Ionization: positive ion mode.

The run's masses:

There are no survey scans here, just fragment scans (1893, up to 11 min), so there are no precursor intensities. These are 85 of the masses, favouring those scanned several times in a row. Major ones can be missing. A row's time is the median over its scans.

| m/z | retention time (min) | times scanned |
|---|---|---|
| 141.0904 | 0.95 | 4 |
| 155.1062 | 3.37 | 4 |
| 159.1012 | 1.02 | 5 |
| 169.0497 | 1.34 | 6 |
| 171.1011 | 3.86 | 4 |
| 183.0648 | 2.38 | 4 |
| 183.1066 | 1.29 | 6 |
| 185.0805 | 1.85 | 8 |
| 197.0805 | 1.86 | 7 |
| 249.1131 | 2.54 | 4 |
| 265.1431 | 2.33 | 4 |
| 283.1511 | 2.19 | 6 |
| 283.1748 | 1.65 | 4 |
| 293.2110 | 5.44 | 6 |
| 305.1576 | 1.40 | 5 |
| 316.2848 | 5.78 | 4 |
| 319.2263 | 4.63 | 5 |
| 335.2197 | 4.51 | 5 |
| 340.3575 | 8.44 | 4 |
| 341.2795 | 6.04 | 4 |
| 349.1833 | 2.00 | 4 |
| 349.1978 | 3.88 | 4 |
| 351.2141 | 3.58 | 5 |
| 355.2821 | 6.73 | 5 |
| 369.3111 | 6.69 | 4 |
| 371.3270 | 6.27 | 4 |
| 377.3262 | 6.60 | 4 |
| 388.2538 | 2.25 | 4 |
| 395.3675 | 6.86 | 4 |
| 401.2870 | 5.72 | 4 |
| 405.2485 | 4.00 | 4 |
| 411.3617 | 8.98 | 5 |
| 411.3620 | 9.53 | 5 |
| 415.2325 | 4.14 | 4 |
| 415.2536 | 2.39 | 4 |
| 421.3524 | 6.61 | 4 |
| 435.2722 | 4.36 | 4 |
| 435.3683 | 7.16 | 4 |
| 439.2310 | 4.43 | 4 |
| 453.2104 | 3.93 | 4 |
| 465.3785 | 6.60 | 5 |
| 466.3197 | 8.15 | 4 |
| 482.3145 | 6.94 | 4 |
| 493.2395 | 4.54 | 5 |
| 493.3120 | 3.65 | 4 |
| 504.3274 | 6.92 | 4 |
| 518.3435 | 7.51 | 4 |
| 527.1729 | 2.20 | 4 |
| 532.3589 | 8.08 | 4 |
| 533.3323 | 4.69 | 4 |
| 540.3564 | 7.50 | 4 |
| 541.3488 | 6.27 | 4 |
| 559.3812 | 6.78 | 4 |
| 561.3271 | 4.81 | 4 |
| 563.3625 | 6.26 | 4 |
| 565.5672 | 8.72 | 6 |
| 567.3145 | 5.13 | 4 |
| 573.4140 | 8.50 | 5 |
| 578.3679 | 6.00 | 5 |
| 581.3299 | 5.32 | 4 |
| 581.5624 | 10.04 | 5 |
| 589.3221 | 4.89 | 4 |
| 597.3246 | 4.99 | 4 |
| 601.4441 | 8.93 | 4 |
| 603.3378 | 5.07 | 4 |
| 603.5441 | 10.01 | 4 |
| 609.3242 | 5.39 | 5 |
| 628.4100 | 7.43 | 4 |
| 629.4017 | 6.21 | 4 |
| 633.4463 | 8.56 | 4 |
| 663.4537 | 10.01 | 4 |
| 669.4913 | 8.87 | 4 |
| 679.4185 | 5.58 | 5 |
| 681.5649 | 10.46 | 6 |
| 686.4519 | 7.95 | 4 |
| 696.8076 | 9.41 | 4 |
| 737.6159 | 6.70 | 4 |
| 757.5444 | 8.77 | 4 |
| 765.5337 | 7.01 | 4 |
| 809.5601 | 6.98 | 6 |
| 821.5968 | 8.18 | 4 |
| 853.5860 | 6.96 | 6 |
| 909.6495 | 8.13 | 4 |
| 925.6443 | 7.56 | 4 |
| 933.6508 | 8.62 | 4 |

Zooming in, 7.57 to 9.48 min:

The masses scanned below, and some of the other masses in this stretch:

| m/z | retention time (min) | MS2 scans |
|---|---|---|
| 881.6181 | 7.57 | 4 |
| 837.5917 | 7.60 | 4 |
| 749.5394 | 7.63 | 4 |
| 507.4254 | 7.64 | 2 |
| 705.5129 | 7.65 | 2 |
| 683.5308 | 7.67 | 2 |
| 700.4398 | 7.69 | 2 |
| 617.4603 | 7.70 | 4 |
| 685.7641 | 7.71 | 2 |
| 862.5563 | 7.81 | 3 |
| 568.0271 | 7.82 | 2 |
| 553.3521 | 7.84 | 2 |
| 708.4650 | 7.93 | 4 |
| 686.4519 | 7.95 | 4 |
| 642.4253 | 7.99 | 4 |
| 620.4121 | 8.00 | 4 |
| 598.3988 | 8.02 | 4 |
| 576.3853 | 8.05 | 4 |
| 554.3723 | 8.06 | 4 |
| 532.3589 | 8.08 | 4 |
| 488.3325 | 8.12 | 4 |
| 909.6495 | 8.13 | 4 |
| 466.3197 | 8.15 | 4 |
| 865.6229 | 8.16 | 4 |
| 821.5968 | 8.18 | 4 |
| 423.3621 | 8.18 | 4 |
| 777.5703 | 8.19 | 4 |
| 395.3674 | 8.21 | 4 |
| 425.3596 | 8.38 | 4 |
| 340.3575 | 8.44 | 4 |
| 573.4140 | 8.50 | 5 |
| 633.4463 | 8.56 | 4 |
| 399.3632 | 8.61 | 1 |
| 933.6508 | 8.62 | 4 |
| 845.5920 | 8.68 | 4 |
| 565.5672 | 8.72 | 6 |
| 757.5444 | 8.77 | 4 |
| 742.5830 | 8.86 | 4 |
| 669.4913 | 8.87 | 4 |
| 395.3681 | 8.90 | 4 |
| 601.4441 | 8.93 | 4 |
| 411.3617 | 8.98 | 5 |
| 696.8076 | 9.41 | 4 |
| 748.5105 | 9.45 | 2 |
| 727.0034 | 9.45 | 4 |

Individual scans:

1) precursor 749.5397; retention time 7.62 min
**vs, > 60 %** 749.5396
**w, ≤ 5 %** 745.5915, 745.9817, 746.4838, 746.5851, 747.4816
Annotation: Tentative composition C38H78NaO12+. This ion alone may not settle the call.

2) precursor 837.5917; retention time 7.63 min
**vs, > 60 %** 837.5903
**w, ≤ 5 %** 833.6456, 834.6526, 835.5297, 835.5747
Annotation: Tentative composition C42H86NaO14+. This ion alone may not settle the call.

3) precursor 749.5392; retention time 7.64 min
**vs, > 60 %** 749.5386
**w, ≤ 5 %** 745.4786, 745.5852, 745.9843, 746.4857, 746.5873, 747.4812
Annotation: Tentative composition C38H78NaO12+. This ion alone may not settle the call.

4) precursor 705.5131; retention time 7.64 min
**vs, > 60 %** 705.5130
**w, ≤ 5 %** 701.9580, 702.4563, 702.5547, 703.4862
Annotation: Tentative composition C36H74NaO11+. This ion alone may not settle the call.

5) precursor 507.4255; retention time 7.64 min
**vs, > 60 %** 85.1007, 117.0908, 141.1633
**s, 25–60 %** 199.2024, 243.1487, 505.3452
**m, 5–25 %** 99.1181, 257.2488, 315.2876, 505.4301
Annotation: C28H59O7+; most likely C28H58O7 as [M+H]+. No structure assigned. Likely class: Organooxygen compounds. A better scan would help confirm this.
Peak formulas, by exact mass:
m/z 315.2876 C19H39O3+
m/z 141.1633 C10H21+
m/z 117.0908 C6H13O2+
m/z 85.1007 C6H13+

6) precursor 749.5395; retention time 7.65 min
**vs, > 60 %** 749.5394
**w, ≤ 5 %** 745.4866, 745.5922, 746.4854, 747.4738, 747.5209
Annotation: Tentative composition C38H78NaO12+. This ion alone may not settle the call.

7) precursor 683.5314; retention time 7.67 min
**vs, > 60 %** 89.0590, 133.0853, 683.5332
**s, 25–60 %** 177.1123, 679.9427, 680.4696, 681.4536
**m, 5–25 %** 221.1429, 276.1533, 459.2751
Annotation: C36H75O11+; most likely C36H74O11 as [M+H]+. No structure assigned.

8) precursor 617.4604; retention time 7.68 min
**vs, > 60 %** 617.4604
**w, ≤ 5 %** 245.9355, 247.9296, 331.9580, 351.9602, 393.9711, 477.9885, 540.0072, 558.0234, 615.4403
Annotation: Tentative composition C32H66NaO9+. This ion alone may not settle the call.

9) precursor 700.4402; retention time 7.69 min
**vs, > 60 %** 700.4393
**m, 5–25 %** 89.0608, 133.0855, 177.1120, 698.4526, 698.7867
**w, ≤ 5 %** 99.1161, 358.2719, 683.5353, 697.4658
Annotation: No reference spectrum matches. No confident formula. By mass alone: 133.0855 C6H13O3+, 99.1161 C7H15+.

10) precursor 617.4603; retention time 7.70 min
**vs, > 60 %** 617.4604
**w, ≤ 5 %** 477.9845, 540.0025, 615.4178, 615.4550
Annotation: Tentative composition C32H66NaO9+. This ion alone may not settle the call.

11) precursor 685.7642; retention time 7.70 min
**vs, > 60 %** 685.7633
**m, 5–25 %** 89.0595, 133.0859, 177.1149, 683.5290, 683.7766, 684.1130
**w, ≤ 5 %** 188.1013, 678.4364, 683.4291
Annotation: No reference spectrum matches. No confident formula. By mass alone: 133.0859 C6H13O3+, 89.0595 C4H9O2+.

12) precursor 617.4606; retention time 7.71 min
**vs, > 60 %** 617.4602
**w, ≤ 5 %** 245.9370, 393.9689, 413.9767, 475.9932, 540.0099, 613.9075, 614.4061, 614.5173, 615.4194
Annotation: Tentative composition C32H66NaO9+. This ion alone may not settle the call.

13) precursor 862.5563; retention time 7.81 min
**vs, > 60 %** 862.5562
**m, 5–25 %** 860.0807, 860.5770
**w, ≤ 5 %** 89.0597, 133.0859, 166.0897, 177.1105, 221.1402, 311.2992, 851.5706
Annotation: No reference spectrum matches. No confident formula. By mass alone: 133.0859 C6H13O3+, 89.0597 C4H9O2+.

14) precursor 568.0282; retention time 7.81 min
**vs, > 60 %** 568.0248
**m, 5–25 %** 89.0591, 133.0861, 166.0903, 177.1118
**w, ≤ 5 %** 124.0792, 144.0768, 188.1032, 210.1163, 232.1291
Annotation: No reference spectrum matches. No confident formula. By mass alone: 133.0861 C6H13O3+, 89.0591 C4H9O2+.

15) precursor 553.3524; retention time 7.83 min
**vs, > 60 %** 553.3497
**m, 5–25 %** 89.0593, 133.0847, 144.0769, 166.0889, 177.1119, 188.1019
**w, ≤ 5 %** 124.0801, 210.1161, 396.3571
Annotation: Tentative composition C32H50NaO6+. A better scan would help confirm this.

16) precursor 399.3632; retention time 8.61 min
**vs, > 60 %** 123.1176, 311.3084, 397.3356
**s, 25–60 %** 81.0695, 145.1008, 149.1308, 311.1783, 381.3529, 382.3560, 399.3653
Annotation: Tentative composition C28H47O+. A better scan would help confirm this.

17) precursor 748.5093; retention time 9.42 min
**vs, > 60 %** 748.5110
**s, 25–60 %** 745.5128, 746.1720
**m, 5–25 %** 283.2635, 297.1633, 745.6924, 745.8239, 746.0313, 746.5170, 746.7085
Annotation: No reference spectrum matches. No confident formula.

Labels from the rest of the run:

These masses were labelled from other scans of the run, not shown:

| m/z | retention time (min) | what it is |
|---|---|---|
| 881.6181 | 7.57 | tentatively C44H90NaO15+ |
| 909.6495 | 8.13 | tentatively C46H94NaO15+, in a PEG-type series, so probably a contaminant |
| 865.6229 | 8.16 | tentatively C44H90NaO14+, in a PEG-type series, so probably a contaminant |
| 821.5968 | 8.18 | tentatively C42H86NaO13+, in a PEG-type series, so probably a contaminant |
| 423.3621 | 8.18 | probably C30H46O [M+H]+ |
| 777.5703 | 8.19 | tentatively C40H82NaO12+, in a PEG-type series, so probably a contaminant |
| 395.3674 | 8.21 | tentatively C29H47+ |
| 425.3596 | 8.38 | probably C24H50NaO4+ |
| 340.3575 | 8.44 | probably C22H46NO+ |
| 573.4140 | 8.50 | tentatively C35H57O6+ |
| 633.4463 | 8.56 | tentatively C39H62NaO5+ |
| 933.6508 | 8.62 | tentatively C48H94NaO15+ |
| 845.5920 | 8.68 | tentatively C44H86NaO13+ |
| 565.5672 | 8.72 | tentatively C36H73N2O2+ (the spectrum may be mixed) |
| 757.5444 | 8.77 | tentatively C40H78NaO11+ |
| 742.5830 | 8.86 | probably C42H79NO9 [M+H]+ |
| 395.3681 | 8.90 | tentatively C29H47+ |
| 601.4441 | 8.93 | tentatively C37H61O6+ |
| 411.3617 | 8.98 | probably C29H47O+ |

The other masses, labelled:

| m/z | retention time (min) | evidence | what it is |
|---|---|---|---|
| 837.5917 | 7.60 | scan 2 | tentatively C42H86NaO14+ |
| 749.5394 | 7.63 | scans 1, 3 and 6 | tentatively C38H78NaO12+ |
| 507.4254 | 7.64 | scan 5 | probably C28H58O7 [M+H]+ |
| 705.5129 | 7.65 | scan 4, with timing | probably [M+Na]+ of the molecule that gives 683.5308 (C36H74O11) |
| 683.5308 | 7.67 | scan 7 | probably C36H74O11 [M+H]+ |
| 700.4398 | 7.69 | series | likely a PEG-type polymer or detergent, in a series 44.026 Da apart in neutral mass |
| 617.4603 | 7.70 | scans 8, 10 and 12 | tentatively C32H66NaO9+ |
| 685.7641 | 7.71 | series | likely a PEG-type polymer or detergent, in a series 44.026 Da apart in neutral mass |
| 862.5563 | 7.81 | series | likely a PEG-type polymer or detergent, in a series 44.026 Da apart in neutral mass |
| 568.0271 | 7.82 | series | likely a PEG-type polymer or detergent, in a series 44.026 Da apart in neutral mass |
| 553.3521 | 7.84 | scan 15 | tentatively C32H50NaO6+, in a PEG-type series, so probably a contaminant |
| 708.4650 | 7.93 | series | likely a PEG-type polymer or detergent, in a series 44.026 Da apart in neutral mass |
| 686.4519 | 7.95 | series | likely a PEG-type polymer or detergent, in a series 44.026 Da apart in neutral mass |
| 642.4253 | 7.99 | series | likely a PEG-type polymer or detergent, in a series 44.026 Da apart in neutral mass |
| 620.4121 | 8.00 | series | likely a PEG-type polymer or detergent, in a series 44.026 Da apart in neutral mass |
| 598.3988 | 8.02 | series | likely a PEG-type polymer or detergent, in a series 44.026 Da apart in neutral mass |
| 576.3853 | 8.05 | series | likely a PEG-type polymer or detergent, in a series 44.026 Da apart in neutral mass |
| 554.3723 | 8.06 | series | likely a PEG-type polymer or detergent, in a series 44.026 Da apart in neutral mass |
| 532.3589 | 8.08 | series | likely a PEG-type polymer or detergent, in a series 44.026 Da apart in neutral mass |
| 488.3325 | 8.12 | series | likely a PEG-type polymer or detergent, in a series 44.026 Da apart in neutral mass |
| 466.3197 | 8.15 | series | likely a PEG-type polymer or detergent, in a series 44.026 Da apart in neutral mass |
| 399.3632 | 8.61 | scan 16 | tentatively C28H47O+ |
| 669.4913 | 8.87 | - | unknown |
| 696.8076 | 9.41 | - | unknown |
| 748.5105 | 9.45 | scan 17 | unknown |
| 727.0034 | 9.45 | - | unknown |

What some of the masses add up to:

- At 7.67 min, 2 masses probably come from one molecule, C36H74O11: 683.5308 [M+H]+ and 705.5129 [M+Na]+.